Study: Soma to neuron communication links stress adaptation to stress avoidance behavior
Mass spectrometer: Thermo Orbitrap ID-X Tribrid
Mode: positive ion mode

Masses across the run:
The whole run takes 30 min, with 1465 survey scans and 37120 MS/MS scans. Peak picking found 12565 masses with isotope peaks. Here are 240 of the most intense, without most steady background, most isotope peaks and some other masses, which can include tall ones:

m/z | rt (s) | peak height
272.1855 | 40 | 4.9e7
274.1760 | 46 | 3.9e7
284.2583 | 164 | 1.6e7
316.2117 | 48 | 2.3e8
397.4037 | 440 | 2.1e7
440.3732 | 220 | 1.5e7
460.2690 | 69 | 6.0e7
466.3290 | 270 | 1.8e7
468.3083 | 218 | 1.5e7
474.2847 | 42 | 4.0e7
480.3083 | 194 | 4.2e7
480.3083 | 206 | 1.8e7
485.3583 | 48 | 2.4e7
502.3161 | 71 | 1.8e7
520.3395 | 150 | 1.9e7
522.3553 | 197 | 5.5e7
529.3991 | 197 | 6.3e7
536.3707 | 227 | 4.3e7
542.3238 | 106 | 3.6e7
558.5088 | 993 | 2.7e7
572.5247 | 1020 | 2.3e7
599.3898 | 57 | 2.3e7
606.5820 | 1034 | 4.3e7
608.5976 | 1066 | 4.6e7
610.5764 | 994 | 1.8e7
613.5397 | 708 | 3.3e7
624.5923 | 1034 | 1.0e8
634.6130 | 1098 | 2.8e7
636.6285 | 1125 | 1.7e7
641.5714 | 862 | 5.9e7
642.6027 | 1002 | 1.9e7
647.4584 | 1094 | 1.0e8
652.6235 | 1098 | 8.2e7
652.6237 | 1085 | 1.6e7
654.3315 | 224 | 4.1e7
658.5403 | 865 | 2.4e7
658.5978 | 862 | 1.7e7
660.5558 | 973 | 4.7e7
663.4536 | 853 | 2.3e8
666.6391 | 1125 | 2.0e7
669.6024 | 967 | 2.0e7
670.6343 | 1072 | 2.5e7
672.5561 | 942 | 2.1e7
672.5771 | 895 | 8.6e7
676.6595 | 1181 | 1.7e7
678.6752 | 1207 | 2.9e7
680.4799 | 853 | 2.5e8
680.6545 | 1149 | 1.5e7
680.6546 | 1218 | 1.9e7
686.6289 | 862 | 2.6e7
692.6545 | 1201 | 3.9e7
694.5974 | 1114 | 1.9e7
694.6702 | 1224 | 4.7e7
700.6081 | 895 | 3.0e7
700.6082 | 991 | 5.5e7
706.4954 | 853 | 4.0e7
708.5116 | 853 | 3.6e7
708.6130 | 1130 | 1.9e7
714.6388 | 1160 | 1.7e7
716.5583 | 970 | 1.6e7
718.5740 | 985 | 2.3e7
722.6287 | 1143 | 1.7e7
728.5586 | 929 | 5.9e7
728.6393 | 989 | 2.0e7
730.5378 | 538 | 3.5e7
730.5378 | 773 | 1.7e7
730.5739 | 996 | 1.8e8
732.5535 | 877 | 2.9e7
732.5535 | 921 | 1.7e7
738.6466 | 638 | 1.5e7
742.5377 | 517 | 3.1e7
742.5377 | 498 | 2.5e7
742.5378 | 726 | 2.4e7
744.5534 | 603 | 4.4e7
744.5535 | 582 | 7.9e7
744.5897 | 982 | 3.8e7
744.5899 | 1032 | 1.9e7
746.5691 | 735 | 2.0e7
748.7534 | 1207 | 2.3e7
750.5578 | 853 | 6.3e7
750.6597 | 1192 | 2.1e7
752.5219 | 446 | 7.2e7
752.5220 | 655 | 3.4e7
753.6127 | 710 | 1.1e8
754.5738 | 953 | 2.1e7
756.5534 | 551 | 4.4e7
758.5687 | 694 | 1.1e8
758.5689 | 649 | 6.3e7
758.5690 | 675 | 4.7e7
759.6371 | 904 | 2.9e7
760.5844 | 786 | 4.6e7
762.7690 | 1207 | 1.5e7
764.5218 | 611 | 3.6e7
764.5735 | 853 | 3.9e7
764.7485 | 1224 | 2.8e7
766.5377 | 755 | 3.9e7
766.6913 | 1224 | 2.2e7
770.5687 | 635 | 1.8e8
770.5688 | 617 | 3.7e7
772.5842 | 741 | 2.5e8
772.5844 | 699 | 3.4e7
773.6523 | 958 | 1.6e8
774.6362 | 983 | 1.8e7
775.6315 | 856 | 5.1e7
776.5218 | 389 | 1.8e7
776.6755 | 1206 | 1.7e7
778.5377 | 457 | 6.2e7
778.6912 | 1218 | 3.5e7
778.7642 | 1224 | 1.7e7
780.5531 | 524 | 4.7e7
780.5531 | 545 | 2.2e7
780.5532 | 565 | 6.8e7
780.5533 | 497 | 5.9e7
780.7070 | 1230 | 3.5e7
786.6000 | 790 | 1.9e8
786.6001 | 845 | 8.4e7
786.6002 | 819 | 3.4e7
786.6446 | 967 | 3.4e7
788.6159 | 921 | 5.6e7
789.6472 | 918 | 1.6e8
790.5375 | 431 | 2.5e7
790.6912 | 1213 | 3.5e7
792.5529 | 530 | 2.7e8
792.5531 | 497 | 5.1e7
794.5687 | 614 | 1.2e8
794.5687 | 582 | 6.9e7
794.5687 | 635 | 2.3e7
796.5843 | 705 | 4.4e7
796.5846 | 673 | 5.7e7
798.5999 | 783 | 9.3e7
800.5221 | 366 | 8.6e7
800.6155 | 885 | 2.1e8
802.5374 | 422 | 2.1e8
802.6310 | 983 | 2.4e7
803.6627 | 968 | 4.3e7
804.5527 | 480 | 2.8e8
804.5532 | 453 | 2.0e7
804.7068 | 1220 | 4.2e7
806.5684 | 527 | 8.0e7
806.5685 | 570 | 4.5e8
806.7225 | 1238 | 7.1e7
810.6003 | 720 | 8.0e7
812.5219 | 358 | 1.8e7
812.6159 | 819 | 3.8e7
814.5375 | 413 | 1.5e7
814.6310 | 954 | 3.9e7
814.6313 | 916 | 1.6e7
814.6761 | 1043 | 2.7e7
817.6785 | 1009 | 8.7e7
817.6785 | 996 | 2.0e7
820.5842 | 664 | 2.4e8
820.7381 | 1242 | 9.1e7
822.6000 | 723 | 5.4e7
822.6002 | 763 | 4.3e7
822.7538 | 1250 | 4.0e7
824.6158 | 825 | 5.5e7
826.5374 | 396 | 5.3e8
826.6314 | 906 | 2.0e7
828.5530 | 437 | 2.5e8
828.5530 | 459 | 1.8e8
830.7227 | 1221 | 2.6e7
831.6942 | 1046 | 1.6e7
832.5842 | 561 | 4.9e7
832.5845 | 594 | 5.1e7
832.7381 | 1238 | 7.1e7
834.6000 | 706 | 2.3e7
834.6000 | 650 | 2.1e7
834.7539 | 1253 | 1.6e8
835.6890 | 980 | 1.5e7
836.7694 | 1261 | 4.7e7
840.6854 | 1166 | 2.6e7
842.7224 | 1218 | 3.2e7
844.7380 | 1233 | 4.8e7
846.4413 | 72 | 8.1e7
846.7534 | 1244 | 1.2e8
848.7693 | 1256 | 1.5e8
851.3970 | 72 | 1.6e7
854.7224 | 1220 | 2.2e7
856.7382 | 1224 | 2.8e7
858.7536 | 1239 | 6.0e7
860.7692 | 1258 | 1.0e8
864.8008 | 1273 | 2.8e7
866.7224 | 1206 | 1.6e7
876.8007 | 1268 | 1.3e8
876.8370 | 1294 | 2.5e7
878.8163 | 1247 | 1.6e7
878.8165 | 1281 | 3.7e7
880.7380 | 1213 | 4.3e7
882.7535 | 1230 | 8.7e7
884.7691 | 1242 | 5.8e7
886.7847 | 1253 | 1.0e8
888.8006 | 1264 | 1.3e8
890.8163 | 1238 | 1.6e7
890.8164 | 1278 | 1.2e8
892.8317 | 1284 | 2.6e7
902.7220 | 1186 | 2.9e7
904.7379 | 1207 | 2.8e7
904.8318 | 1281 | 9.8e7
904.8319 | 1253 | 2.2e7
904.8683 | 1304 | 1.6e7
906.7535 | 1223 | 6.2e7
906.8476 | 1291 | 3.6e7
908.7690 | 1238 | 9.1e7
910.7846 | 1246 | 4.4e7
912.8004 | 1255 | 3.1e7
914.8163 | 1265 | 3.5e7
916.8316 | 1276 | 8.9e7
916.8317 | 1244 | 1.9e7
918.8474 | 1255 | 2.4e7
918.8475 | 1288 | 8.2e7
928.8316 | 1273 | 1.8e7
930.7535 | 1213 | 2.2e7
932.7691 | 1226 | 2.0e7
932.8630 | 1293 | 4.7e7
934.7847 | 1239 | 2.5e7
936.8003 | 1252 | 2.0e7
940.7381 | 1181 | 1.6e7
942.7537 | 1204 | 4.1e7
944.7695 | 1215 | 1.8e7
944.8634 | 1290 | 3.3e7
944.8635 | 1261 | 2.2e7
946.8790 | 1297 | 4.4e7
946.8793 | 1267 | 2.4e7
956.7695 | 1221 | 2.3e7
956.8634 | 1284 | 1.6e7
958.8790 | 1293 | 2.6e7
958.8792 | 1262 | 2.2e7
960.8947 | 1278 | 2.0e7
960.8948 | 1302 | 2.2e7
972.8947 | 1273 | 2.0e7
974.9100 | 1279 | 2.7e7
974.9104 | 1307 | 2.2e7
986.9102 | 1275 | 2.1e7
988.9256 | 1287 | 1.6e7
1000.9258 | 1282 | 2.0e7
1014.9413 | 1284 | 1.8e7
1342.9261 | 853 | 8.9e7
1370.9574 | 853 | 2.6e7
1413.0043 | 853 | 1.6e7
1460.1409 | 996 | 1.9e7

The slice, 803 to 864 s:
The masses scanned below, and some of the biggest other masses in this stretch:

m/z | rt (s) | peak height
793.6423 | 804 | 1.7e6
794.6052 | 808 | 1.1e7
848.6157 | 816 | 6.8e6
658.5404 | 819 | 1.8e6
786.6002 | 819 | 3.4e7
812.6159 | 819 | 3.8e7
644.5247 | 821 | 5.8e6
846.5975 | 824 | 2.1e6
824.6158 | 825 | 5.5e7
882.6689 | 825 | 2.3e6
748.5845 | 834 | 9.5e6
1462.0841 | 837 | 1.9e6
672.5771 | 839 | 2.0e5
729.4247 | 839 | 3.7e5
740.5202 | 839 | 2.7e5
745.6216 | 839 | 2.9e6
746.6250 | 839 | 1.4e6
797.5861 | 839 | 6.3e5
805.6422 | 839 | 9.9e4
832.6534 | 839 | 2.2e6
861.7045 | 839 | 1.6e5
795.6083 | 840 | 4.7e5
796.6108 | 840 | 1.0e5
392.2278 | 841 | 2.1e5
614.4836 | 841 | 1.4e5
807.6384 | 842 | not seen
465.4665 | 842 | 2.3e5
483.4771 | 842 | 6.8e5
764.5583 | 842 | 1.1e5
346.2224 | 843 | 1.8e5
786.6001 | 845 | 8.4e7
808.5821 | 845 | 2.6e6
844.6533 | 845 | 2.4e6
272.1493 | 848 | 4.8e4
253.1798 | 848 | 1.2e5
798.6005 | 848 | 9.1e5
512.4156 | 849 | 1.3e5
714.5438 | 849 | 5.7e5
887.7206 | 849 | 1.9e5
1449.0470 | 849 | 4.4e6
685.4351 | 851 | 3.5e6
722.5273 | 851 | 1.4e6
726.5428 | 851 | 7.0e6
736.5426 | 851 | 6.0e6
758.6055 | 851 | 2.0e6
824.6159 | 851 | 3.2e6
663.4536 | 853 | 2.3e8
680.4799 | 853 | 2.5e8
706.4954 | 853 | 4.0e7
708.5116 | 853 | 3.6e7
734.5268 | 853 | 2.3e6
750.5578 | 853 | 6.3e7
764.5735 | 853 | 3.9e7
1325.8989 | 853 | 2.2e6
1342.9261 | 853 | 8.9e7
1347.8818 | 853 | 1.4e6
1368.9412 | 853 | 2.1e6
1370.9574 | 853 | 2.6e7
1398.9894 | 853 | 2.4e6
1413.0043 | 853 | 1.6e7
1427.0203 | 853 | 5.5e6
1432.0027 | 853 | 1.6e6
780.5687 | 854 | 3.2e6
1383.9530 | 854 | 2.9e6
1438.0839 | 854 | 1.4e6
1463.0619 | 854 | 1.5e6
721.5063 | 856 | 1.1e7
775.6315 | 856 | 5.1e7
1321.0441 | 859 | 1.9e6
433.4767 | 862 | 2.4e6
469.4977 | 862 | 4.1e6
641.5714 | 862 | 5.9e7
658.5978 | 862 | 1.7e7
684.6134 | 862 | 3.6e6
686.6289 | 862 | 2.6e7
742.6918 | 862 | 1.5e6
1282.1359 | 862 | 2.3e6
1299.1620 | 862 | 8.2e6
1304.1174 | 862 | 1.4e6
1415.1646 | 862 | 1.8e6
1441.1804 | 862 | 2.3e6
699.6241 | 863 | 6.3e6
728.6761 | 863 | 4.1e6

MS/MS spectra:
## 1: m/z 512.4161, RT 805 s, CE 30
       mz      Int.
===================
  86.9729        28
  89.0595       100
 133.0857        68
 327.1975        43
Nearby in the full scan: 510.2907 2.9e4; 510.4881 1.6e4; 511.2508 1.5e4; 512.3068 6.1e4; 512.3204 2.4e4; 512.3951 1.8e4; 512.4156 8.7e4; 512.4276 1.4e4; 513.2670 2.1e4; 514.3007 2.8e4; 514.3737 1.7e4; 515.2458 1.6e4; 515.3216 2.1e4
Tentatively Dodecylheptaglycol, CCCCCCCCCCCCOCCOCCOCCOCCOCCOCCOCCO or a related isomer (C26H54O8, [M+NH4]+). Confidence 0.51. The spectrum may be mixed.
Candidates for C26H54O8 [M+NH4]+, with the chance of each:
Dodecylheptaglycol, CCCCCCCCCCCCOCCOCCOCCOCCOCCOCCOCCO (37%)
CCCCCCOCCOCCOCCOCCOCCOCCOCCOCCCCCC (6%)
CCCCCCCOCCOCCOCCOCCOCCOCCOCCOCCCCC (4%)
not listed (53%)

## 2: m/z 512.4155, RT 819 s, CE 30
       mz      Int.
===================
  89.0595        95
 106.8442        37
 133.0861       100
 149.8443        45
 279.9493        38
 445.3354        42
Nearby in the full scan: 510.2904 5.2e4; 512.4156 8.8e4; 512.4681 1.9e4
Ion C26H58NO8+, likely [M+NH4]+ of C26H54O8; structure open. Confidence 0.74.
Candidates for C26H54O8 [M+NH4]+, with the chance of each:
Dodecylheptaglycol, CCCCCCCCCCCCOCCOCCOCCOCCOCCOCCOCCO (42%)
CCCCCCOCCOCCOCCOCCOCCOCCOCCOCCCCCC (5%)
CCCCCCCOCCOCCOCCOCCOCCOCCOCCOCCCCC (4%)
not listed (49%)

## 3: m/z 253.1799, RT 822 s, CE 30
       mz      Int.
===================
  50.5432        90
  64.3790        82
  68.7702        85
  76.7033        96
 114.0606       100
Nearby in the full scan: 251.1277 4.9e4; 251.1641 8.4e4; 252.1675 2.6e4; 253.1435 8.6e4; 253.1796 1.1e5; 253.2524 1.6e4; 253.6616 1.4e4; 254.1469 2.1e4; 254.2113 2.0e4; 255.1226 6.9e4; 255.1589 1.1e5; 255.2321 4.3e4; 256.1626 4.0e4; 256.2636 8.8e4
Ion formula probably C15H25O3+. A better scan would help confirm this. Some main peaks are unassigned, so the spectrum may be mixed. The spectrum may be mixed.

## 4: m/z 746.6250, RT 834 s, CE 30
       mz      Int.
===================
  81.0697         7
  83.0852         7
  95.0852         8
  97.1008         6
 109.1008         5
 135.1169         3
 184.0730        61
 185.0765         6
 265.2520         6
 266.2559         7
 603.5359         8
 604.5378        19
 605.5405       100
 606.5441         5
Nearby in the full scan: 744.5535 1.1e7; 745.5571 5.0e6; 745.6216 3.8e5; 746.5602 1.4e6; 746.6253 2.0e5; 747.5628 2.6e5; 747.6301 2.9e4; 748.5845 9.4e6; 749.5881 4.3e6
Fragments with one fitting formula: 109.1008 C8H13+, 97.1008 C7H13+, 95.0852 C7H11+, 83.0852 C6H11+, 81.0697 C6H9+. No confident formula. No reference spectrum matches. The spectrum may be mixed.

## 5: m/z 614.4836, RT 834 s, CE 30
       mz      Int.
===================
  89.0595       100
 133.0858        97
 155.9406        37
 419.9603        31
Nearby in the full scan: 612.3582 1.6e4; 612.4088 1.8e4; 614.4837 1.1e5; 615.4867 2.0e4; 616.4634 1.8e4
Tentatively CCCCCCCCCCCCCOCCOCCOCCOCCOCCOCCOCCOCCOCCO or a related isomer (C31H64O10, [M+NH4]+). Confidence 0.51.
Candidates for C31H64O10 [M+NH4]+, with the chance of each:
CCCCCCCCCCCCCOCCOCCOCCOCCOCCOCCOCCOCCOCCO (28%)
not listed (72%)

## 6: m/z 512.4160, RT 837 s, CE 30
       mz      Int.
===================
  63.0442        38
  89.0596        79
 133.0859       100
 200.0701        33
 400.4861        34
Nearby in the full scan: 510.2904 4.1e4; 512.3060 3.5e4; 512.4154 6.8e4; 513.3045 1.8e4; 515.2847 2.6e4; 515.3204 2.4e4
Tentatively Dodecylheptaglycol, CCCCCCCCCCCCOCCOCCOCCOCCOCCOCCOCCO or a related isomer (C26H54O8, [M+NH4]+). Confidence 0.51.
Candidates for C26H54O8 [M+NH4]+, with the chance of each:
Dodecylheptaglycol, CCCCCCCCCCCCOCCOCCOCCOCCOCCOCCOCCO (40%)
CCCCCCOCCOCCOCCOCCOCCOCCOCCOCCCCCC (6%)
CCCCCCCOCCOCCOCCOCCOCCOCCOCCOCCCCC (4%)
not listed (50%)

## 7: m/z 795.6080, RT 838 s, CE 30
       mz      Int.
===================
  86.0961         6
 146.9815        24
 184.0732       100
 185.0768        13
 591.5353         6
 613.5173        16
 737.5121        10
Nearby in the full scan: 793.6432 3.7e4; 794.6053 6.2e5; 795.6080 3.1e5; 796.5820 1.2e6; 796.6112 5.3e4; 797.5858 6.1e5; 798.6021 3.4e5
Likely the lipid PC O-38:5 (C46H84NO7P, [M+H]+). The selected precursor is its M+1 isotope peak. Confidence 0.90.

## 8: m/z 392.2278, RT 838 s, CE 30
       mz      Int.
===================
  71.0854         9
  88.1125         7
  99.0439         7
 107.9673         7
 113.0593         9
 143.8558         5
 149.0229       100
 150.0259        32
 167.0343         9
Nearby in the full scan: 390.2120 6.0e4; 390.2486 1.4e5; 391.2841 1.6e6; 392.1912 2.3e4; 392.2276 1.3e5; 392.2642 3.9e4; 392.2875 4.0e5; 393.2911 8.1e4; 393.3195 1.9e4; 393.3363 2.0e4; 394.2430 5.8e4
Ion formula probably C18H34NO8+. This spectrum alone may not be enough to confirm it. Confidence 0.64. The spectrum may be mixed.

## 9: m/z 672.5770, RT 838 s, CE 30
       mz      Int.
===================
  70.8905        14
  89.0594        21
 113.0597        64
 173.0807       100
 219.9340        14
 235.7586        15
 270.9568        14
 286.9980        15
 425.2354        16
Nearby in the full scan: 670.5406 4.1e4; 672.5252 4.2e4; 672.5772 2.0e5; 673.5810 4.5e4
Ion C39H78NO7+, likely [M+NH4]+ of C39H74O7; structure open. A better scan would help confirm this. Confidence 0.71.

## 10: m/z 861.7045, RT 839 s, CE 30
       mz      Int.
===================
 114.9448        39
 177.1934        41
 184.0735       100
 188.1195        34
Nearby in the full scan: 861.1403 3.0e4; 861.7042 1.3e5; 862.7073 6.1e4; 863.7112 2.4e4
Likely the lipid PC 40:1 (C48H94NO8P, [M+NH4]+). Confidence 0.82.

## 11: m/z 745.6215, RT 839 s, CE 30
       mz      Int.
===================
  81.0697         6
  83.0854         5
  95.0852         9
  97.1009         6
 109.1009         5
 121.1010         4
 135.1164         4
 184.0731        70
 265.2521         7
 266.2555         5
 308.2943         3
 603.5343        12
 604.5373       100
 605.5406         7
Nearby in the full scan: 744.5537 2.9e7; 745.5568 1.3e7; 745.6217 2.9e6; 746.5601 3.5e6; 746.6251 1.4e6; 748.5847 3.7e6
Fragment formulas: 265.2521 C18H33O+, 184.0731 C5H15NO4P+, 109.1009 C8H13+, 97.1009 C7H13+, 95.0852 C7H11+, 81.0697 C6H9+. Ion formula probably C42H86N2O6P+. The spectrum may be mixed.

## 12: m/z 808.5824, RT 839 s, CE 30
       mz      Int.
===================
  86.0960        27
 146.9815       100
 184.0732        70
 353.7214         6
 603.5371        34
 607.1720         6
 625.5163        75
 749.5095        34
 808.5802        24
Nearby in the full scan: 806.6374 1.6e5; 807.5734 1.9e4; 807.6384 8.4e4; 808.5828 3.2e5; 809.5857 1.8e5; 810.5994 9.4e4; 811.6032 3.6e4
Ion C44H84NNaO8P+, likely [M+Na]+ of C44H84NO8P; structure open. Confidence 0.71.

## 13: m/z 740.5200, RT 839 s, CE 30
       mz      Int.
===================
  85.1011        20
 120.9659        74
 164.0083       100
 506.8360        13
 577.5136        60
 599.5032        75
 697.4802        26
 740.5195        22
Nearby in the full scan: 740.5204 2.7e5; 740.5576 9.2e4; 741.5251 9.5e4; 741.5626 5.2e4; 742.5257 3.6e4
Assigned product ions: 164.0083 C2H8NNaO4P+, 85.1011 C6H13+. Ion C39H76NNaO8P+, likely [M+Na]+ of C39H76NO8P; structure open. Confidence 0.92. Likely class: Glycerophospholipids.

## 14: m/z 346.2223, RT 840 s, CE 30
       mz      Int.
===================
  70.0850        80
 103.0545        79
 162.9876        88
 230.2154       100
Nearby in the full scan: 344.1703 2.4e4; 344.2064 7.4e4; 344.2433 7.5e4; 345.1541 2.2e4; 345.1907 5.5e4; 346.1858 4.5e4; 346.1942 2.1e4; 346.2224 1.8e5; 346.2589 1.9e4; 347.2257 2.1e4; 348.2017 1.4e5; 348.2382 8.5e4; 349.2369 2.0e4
Ion formula probably C17H32NO6+. A better scan would help confirm this. Some main peaks are unassigned, so the spectrum may be mixed.

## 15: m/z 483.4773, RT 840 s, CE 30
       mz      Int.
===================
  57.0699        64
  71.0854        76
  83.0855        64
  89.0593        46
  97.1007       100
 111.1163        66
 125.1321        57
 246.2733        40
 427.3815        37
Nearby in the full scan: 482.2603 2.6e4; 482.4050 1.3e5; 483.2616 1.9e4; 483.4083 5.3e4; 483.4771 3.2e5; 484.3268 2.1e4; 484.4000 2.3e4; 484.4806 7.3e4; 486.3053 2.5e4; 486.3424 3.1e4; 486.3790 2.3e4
Ion C31H63O3+, likely [M+H]+ of C31H62O3; structure open. Confidence 0.82.
Candidates for C31H62O3 [M+H]+, with the chance of each:
CC(=O)OCCCCCCCCCCCCCCCCCCCCCCCCCCCCCO (in silico) (14%)
3-hydroxy-2,4-dimethylheptacosyl acetate, CCCCCCCCCCCCCCCCCCCCCCCC(C)C(O)C(C)COC(C)=O (4%)
not listed (82%)

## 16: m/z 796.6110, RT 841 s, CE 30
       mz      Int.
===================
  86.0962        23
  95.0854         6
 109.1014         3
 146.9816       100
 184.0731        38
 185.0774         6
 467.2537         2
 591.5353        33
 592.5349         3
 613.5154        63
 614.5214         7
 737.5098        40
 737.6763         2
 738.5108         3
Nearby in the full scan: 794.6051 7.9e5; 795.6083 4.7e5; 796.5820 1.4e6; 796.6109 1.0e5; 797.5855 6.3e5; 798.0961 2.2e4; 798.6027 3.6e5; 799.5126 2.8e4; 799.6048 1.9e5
Fragments with one fitting formula: 95.0854 C7H11+, 86.0962 C5H12N+. No confident formula. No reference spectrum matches. The spectrum may be mixed.

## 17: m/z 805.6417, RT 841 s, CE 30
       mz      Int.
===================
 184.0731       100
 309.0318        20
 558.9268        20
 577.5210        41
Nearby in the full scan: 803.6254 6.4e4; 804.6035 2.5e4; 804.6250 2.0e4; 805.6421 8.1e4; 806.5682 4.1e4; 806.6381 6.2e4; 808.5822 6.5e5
Ion C44H90N2O8P+, likely [M+NH4]+ of C44H86NO8P; structure open. Confidence 0.82.

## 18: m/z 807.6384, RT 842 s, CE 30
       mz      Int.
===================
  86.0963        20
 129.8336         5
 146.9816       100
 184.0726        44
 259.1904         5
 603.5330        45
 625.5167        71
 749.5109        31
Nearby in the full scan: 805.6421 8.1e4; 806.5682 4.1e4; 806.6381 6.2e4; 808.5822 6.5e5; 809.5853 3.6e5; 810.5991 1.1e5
Ion formula probably C44H90N2O8P+. The selected precursor is its M+2 isotope peak. Confidence 0.68.

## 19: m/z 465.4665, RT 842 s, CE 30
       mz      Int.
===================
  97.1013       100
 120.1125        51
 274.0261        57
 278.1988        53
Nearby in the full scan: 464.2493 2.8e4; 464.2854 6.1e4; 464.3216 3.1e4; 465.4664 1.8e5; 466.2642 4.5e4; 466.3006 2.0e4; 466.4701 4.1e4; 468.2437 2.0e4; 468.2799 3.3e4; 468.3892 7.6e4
Ion formula probably C31H61O2+. Some main peaks are unassigned, so the spectrum may be mixed.

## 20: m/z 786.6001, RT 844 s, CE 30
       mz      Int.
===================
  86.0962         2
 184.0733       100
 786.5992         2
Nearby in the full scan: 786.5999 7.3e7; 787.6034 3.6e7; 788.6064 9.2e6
The ion is C44H85NO8P+. Confidence 1.00.

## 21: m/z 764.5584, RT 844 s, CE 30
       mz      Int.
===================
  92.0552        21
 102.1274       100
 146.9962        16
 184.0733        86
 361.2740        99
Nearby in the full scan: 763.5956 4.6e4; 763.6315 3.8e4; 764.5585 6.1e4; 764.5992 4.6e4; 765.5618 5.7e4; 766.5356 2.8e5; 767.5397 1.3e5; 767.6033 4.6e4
Lipid: PC O-36:6 (C44H78NO7P, [M+H]+). Only the total of carbons and double bonds is known.

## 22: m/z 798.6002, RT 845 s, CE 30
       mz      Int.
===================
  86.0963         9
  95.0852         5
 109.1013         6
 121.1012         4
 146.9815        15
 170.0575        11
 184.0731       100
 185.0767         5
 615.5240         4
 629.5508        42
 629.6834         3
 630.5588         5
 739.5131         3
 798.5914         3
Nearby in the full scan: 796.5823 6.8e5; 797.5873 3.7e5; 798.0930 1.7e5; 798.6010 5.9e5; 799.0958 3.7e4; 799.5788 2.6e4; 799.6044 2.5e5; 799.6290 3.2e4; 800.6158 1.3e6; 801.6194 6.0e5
The ion is C45H85NO8P+. Confidence 0.97.

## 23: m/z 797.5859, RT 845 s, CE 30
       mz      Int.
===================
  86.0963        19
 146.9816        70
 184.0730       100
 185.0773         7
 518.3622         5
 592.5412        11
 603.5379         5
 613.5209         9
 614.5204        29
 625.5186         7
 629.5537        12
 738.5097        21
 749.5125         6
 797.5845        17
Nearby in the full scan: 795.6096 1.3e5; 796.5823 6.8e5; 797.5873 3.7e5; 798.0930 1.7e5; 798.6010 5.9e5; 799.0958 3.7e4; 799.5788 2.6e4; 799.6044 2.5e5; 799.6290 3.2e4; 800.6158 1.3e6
Mass differences fit C3H9N to 738.5097. Fragments with one fitting formula: 86.0963 C5H12N+. No confident formula. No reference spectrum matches.

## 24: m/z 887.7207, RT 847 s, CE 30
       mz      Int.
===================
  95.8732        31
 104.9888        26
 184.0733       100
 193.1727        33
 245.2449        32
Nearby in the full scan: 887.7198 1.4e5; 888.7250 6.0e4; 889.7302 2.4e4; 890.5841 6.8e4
Ion C50H100N2O8P+, likely [M+NH4]+ of C50H96NO8P; structure open. Confidence 0.82.

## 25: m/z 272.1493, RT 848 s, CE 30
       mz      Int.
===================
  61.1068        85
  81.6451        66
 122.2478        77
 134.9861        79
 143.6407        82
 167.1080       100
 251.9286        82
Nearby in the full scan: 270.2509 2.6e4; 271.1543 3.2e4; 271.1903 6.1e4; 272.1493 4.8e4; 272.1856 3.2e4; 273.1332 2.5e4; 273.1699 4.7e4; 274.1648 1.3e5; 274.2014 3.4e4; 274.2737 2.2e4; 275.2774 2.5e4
Ion formula probably C13H22NO5+. A better scan would help confirm this. Some main peaks are unassigned, so the spectrum may be mixed.

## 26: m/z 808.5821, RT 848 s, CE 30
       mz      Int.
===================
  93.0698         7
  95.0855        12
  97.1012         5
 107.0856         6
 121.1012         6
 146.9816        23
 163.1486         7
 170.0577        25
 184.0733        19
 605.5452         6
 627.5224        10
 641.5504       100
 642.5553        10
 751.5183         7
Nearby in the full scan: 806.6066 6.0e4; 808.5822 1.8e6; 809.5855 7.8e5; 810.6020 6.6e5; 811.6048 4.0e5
Ion formula probably C44H84NNaO8P+. Confidence 0.75. Likely class: Glycerophospholipids. A better scan would help confirm this.

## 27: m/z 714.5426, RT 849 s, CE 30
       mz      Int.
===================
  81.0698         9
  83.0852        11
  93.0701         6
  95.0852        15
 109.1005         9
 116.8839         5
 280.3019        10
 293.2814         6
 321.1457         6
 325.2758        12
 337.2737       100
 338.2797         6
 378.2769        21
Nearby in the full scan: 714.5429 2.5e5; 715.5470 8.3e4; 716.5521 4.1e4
The ion is C40H77NO7P+. Confidence 0.99. Likely class: Glycerophospholipids.

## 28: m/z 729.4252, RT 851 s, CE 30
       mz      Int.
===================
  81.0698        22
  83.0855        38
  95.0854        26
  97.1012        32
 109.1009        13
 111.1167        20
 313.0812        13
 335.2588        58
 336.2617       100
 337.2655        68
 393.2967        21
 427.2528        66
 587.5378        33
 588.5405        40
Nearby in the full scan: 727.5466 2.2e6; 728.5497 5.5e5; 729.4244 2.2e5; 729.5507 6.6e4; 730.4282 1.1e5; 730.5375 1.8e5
Fragments with one fitting formula: 111.1167 C8H15+, 97.1012 C7H13+, 95.0854 C7H11+, 83.0855 C6H11+, 81.0698 C6H9+. No confident formula. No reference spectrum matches.

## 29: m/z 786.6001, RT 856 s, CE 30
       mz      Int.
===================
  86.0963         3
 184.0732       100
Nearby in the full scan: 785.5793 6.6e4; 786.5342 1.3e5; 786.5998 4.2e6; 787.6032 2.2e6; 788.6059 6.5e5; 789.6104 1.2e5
Lipid: PC 36:2 (C44H84NO8P, [M+H]+). Sum composition; the individual chains are not resolved.

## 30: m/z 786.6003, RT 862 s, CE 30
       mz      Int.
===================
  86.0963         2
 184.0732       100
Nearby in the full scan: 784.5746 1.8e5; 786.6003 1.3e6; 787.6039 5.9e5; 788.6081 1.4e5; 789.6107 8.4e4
The ion is C44H85NO8P+. Confidence 1.00. Likely class: Glycerophospholipids.

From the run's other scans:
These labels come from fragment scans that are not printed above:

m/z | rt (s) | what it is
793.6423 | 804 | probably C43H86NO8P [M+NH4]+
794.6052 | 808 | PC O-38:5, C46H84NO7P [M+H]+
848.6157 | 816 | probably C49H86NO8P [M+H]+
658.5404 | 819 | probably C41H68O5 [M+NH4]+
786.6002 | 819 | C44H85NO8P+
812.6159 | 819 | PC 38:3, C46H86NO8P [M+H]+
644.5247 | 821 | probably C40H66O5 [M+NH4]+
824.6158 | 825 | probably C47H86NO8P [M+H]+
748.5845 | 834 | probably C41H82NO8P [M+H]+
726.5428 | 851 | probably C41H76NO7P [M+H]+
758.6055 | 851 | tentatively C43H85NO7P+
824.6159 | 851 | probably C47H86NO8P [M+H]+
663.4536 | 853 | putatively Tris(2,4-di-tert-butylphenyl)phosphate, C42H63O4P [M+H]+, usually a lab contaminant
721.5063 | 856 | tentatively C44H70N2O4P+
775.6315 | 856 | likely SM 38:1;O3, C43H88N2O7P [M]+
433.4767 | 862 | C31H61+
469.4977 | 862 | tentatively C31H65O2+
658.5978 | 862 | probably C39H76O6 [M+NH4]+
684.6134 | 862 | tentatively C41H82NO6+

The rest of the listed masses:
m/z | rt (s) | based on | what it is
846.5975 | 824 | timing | probably [M+Na]+ of the molecule that gives 824.6158 (C47H86NO8P)
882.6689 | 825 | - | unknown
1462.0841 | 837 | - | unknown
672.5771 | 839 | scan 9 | probably C39H74O7 [M+NH4]+
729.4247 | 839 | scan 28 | unknown
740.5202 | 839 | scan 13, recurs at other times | probably C39H76NO8P [M+Na]+ (perhaps background, or a peak's tail)
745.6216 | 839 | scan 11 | tentatively C42H86N2O6P+ (the spectrum may be mixed)
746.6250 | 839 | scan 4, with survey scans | probably an isotope peak of 745.6216
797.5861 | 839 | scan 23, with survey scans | probably an isotope peak of 796.5822
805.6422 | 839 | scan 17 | probably C44H86NO8P [M+NH4]+
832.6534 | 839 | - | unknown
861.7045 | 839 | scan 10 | likely PC 40:1, C48H94NO8P [M+NH4]+
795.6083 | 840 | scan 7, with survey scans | probably an isotope peak of 794.6052
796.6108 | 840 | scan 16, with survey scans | probably an isotope peak of 794.6052
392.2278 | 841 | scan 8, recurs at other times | tentatively C18H34NO8+ (the spectrum may be mixed) (perhaps background, or a peak's tail)
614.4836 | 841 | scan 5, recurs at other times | tentatively CCCCCCCCCCCCCOCCOCCOCCOCCOCCOCCOCCOCCOCCO or an isomer, C31H64O10 [M+NH4]+, usually a lab contaminant (perhaps background, or a peak's tail)
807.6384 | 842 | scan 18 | perhaps an isotope peak of C44H90N2O8P+ (not in the survey scan, so doubtful)
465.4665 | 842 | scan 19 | tentatively C31H61O2+ (the spectrum may be mixed)
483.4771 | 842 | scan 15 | probably C31H62O3 [M+H]+
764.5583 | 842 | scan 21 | PC O-36:6, C44H78NO7P [M+H]+
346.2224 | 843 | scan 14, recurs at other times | tentatively C17H32NO6+ (the spectrum may be mixed) (perhaps background, or a peak's tail)
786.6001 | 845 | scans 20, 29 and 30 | PC 36:2, C44H84NO8P [M+H]+
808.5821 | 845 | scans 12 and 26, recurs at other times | probably C44H84NO8P [M+Na]+ (perhaps background, or a peak's tail)
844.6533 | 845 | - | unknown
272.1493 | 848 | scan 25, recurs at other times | tentatively C13H22NO5+ (the spectrum may be mixed) (perhaps background, or a peak's tail)
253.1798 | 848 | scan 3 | tentatively C15H25O3+ (the spectrum may be mixed)
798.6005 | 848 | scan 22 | C45H85NO8P+
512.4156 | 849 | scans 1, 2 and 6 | tentatively Dodecylheptaglycol or an isomer, C26H54O8 [M+NH4]+ (the spectrum may be mixed), usually a lab contaminant
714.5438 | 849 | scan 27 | C40H77NO7P+
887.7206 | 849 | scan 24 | probably C50H96NO8P [M+NH4]+
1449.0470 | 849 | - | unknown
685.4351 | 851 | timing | probably [M+Na]+ of the molecule that gives 663.4536 (putatively Tris(2,4-di-tert-butylphenyl)phosphate), usually a lab contaminant
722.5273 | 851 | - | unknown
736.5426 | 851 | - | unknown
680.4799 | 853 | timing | probably [M+NH4]+ of the molecule that gives 663.4536 (putatively Tris(2,4-di-tert-butylphenyl)phosphate), usually a lab contaminant
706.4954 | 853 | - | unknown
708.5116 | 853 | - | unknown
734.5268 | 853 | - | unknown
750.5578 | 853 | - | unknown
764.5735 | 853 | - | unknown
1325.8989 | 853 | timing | probably [2M+H]+ of the molecule that gives 663.4536 (putatively Tris(2,4-di-tert-butylphenyl)phosphate), usually a lab contaminant
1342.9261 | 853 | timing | probably [2M+NH4]+ of the molecule that gives 663.4536 (putatively Tris(2,4-di-tert-butylphenyl)phosphate), usually a lab contaminant
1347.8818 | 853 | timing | probably [2M+Na]+ of the molecule that gives 663.4536 (putatively Tris(2,4-di-tert-butylphenyl)phosphate), usually a lab contaminant
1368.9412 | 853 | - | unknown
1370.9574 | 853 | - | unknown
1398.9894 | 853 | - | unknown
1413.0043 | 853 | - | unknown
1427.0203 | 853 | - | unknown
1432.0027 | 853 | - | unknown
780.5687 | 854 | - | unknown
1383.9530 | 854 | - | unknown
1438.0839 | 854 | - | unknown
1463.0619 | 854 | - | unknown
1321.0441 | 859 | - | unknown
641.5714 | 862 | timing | probably [M+H]+ of the molecule that gives 658.5978 (C39H76O6)
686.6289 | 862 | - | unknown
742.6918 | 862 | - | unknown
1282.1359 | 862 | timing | probably [2M+H]+ of the molecule that gives 658.5978 (C39H76O6)
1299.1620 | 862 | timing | probably [2M+NH4]+ of the molecule that gives 658.5978 (C39H76O6)
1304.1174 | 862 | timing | probably [2M+Na]+ of the molecule that gives 658.5978 (C39H76O6)
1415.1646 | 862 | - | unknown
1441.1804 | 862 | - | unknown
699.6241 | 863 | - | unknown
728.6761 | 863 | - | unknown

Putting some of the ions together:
- At 825 s, 2 masses probably come from one molecule, C47H86NO8P: 824.6158 [M+H]+ and 846.5975 [M+Na]+.
- At 853 s, 6 masses probably come from one molecule, putatively Tris(2,4-di-tert-butylphenyl)phosphate (C42H63O4P), usually a lab contaminant: 663.4536 [M+H]+, 685.4351 [M+Na]+, 680.4799 [M+NH4]+, 1325.8989 [2M+H]+, 1347.8818 [2M+Na]+ and 1342.9261 [2M+NH4]+.
- At 862 s, 5 masses probably come from one molecule, C39H76O6: 658.5978 [M+NH4]+, 641.5714 [M+H]+, 1282.1359 [2M+H]+, 1304.1174 [2M+Na]+ and 1299.1620 [2M+NH4]+.